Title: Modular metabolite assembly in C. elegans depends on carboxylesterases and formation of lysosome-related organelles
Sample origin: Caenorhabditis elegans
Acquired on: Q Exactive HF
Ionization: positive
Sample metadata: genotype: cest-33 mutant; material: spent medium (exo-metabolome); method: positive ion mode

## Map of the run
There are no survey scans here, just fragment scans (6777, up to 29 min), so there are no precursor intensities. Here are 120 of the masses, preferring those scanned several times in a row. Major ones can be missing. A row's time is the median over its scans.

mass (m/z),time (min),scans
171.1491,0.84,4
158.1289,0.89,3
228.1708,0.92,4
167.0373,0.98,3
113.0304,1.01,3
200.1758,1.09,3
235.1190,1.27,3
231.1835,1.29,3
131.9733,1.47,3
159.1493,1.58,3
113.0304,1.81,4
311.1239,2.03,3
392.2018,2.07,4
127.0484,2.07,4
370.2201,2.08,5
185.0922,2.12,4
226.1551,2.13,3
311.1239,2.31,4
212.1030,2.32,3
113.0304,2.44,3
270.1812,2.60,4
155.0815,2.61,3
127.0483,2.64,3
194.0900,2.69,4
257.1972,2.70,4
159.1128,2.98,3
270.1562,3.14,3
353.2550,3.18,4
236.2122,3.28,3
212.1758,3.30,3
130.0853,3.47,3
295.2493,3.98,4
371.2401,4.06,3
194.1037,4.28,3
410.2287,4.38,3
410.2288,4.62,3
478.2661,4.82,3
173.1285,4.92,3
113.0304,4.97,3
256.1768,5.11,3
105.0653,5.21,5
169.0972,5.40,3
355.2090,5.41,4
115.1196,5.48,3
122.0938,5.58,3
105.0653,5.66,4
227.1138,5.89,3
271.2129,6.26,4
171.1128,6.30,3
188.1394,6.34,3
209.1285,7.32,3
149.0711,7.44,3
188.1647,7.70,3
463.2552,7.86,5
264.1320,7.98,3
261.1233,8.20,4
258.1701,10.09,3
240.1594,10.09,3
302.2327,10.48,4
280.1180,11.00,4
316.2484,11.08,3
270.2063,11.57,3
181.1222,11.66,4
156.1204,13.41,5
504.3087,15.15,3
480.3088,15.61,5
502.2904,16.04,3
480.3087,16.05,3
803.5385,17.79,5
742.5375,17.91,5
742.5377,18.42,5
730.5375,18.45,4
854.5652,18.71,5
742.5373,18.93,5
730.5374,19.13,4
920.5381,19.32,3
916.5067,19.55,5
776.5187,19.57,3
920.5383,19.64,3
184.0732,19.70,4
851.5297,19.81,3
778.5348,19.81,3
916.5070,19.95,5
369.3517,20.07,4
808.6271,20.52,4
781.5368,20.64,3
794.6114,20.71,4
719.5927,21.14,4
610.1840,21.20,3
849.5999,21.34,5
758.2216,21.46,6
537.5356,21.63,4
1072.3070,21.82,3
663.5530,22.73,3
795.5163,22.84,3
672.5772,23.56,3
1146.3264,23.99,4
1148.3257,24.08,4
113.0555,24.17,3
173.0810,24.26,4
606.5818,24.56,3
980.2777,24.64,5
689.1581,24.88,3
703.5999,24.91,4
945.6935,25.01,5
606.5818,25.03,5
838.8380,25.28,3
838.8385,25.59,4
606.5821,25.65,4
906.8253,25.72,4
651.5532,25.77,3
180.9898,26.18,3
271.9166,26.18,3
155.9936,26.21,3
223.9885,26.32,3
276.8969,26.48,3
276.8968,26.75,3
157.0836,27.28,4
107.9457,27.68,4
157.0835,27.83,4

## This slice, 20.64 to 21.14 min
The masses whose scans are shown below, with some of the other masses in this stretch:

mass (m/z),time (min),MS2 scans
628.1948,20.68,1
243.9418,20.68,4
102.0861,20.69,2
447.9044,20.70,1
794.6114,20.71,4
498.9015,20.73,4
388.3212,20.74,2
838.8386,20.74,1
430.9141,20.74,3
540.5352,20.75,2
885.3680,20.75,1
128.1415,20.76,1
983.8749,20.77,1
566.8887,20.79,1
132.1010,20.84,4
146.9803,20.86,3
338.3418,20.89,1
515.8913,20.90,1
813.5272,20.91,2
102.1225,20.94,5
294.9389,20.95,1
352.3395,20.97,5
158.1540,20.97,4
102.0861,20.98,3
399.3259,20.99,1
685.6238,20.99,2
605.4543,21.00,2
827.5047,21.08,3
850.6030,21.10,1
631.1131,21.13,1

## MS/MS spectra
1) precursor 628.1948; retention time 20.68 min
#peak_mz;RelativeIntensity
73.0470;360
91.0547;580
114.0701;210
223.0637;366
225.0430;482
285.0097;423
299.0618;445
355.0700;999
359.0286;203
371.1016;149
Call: Reads as siloxane background ion.

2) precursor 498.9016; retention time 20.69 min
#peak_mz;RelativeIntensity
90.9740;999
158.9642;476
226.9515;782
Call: Reads as salt cluster ion.

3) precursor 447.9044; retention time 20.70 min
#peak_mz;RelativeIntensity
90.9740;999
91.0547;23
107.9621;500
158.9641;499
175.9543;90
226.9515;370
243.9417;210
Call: Reads as inorganic or metal-containing ion.

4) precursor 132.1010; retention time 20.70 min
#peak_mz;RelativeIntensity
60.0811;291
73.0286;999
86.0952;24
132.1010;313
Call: C6H14NO2+; most likely C6H13NO2 as [M+H]+. No structure assigned.
Peak assignments:
132.1010 = C6H14NO2+ precursor
73.0286 = C3H5O2+ loss of C3H9N
60.0811 = C3H10N+ loss of C3H4O2

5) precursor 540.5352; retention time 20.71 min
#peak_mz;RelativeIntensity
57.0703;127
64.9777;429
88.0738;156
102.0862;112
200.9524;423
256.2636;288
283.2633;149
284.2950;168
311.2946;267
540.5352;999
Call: Tentative composition C34H70NO3+. This spectrum alone may not be enough to confirm it.

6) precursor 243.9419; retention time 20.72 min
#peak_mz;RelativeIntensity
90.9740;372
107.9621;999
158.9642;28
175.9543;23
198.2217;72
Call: Reads as inorganic or metal-containing ion.

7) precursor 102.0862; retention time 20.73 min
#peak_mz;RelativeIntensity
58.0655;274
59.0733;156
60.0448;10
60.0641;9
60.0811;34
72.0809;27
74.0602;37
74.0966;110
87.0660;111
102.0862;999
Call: No confident formula. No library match.

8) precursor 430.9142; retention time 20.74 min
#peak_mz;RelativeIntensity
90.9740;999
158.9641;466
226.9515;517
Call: Reads as salt cluster ion.

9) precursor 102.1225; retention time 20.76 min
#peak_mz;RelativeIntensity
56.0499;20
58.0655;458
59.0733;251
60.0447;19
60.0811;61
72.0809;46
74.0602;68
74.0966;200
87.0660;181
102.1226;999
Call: No confident formula. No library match.

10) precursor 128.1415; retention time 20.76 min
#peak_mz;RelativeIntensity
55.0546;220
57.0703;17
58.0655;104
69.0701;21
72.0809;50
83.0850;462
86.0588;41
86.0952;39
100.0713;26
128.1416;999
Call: Low-mass fragments fit 83.0850 C6H11+. No confident formula. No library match.

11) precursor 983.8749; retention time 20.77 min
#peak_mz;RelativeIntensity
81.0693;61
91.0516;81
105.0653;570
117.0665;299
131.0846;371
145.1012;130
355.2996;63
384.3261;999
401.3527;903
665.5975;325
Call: Low-mass fragments fit 131.0846 C10H11+, 105.0653 C3H9N2O2+, 81.0693 C6H9+. No confident formula. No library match.

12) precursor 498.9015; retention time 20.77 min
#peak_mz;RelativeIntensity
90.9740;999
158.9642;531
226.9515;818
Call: Reads as salt cluster ion.

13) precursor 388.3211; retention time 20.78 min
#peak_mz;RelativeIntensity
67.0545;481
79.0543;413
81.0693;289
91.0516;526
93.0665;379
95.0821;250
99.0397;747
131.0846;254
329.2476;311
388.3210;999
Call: The ion is C25H42NO2+. Much of the strong signal is not assigned to this ion.

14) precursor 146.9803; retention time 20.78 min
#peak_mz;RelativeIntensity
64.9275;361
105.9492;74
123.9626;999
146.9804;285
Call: Reads as magnesium adduct ion (MgC2H4N2O2Cl+).

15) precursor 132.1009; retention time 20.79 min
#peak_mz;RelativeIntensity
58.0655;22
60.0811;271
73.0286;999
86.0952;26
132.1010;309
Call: C6H14NO2+; most likely C6H13NO2 as [M+H]+. No structure assigned.
Peak assignments:
132.1010 = C6H14NO2+ precursor
73.0286 = C3H5O2+ loss of C3H9N
60.0811 = C3H10N+ loss of C3H4O2

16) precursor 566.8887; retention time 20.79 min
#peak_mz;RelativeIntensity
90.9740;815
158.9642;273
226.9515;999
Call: Reads as salt cluster ion.

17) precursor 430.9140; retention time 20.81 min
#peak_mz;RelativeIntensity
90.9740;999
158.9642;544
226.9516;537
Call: Reads as salt cluster ion.

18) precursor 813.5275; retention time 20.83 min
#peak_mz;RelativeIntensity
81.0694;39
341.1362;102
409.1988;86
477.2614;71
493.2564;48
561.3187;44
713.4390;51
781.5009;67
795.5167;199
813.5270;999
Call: Tentative composition C49H74NaO8+.
Peak assignments:
813.5270 = C49H74NaO8+ precursor
781.5009 = C48H70NaO7+ loss of CH4O
561.3187 = C35H45O6+
493.2564 = C30H37O6+
477.2614 = C30H37O5+
409.1988 = C25H29O5+
341.1362 = C20H21O5+
81.0694 = C6H9+

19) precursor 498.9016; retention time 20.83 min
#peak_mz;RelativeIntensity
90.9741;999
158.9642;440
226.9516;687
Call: Reads as salt cluster ion.

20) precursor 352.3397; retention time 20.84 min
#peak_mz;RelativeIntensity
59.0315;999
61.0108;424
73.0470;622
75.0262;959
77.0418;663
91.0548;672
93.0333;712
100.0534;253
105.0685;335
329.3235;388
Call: Low-mass fragments fit 93.0333 C6H5O+. No confident formula. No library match.

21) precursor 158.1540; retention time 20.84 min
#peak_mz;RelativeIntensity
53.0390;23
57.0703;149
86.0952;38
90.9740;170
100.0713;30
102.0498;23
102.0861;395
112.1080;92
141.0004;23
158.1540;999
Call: The ion is C9H20NO+.

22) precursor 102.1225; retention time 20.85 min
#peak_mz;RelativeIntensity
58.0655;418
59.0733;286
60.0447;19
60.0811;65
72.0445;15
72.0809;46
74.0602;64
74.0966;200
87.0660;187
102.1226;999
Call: No confident formula. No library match.

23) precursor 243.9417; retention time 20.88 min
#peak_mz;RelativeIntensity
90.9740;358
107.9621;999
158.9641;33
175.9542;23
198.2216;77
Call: Reads as inorganic or metal-containing ion.

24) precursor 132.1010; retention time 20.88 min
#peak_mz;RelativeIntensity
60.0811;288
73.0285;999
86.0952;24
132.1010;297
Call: C6H14NO2+; most likely C6H13NO2 as [M+H]+. No structure assigned.
Peak assignments:
132.1010 = C6H14NO2+ precursor
73.0285 = C3H5O2+ loss of C3H9N
60.0811 = C3H10N+ loss of C3H4O2

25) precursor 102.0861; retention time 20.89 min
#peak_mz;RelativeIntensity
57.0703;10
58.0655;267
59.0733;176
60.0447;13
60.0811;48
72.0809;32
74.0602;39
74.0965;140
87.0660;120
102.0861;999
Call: No confident formula. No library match.

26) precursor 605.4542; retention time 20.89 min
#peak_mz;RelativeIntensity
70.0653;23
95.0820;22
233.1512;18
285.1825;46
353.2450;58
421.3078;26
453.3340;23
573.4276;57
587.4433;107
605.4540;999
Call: Low-mass fragments fit 70.0653 C4H8N+. Often a marker: 70.0653 (proline immonium); isomers are possible. No confident formula. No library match.

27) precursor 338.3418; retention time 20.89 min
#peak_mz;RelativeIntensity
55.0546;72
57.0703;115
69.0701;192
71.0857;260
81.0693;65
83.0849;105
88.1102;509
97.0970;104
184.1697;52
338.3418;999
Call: C22H44NO+; most likely C22H43NO as [M+H]+. No structure assigned. Likely class: Fatty Acyls.
Possible structures for C22H43NO [M+H]+ (probability):
CCCCC=CCCCCCCCCCCC(=O)NCCCCC (in silico) (0.17)
something else (0.83)
Peak assignments:
338.3418 = C22H44NO+ precursor
184.1697 = C11H22NO+ loss of C11H22
83.0849 = C6H11+
81.0693 = C6H9+
71.0857 = C5H11+
69.0701 = C5H9+
57.0703 = C4H9+
55.0546 = C4H7+

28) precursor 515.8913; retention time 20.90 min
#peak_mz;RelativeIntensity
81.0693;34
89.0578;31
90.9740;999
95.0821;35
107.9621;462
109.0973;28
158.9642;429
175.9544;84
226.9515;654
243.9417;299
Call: Reads as inorganic or metal-containing ion.

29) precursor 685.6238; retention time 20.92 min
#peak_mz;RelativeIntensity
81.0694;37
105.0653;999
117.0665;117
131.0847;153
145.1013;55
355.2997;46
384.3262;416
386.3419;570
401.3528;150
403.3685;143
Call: C44H81N2O3+; most likely C44H80N2O3 as [M+H]+. No structure assigned.

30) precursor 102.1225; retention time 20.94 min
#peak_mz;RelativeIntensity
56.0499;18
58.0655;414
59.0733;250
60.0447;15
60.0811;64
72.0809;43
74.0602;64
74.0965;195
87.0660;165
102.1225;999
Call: No confident formula. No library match.

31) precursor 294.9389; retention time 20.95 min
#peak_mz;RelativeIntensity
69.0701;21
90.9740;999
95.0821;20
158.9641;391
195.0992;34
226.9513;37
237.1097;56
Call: Reads as salt cluster ion.

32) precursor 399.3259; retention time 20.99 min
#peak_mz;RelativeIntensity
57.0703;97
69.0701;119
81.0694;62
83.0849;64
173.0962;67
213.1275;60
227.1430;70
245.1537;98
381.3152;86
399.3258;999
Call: The ion is C27H43O2+.
Possible structures for C27H42O2 [M+H]+ (probability):
CC(C)CCCC(C)C1CCC2C3=C(CCC21C)C1(C)CCC(O)CC1=CC3=O (0.23)
CC(C)CCCC(C)C1CCC2C3=CC(=O)C4CC(=O)CCC4(C)C3CCC21C (in silico) (0.03)
something else (0.74)
Peak assignments:
399.3258 = C27H43O2+ precursor
245.1537 = C16H21O2+ loss of C11H22
227.1430 = C16H19O+ loss of C11H24O
213.1275 = C15H17O+ loss of C12H26O
173.0962 = C12H13O+
83.0849 = C6H11+
81.0694 = C6H9+
69.0701 = C5H9+
57.0703 = C4H9+

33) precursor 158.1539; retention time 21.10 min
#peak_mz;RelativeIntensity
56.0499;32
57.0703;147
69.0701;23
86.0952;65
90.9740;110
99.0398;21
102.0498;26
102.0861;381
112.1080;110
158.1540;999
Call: C9H20NO+; most likely C9H19NO as [M+H]+. No structure assigned.

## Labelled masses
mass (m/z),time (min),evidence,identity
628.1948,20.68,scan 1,probably a siloxane background ion
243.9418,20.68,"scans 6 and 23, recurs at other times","probably an inorganic or metal-containing ion (perhaps background, or a peak's tail)"
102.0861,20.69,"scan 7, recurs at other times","no label (perhaps background, or a peak's tail)"
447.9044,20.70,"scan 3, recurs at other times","probably an inorganic or metal-containing ion (perhaps background, or a peak's tail)"
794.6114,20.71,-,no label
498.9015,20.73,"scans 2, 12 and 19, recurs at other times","probably a salt cluster ion (perhaps background, or a peak's tail)"
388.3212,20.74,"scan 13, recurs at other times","probably C25H42NO2+ (the spectrum may be mixed) (perhaps background, or a peak's tail)"
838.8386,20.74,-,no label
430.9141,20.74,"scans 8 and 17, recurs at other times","probably a salt cluster ion (perhaps background, or a peak's tail)"
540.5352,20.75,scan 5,tentatively C34H70NO3+
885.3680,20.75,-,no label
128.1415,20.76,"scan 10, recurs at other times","no label (perhaps background, or a peak's tail)"
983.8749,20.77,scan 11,no label
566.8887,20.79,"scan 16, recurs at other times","probably a salt cluster ion (perhaps background, or a peak's tail)"
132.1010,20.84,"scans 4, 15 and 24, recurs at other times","probably C6H13NO2 [M+H]+ (perhaps background, or a peak's tail)"
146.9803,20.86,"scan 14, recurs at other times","probably a magnesium adduct ion (perhaps background, or a peak's tail)"
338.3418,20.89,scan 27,probably C22H43NO [M+H]+
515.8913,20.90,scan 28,probably an inorganic or metal-containing ion
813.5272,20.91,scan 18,tentatively C49H74NaO8+
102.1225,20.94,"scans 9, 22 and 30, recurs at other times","no label (perhaps background, or a peak's tail)"
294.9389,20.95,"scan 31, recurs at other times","probably a salt cluster ion (perhaps background, or a peak's tail)"
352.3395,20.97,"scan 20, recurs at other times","no label (perhaps background, or a peak's tail)"
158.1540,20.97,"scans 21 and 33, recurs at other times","probably C9H19NO [M+H]+ (perhaps background, or a peak's tail)"
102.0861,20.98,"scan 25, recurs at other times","no label (perhaps background, or a peak's tail)"
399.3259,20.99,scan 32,C27H43O2+
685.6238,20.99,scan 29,probably C44H80N2O3 [M+H]+
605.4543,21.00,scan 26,no label
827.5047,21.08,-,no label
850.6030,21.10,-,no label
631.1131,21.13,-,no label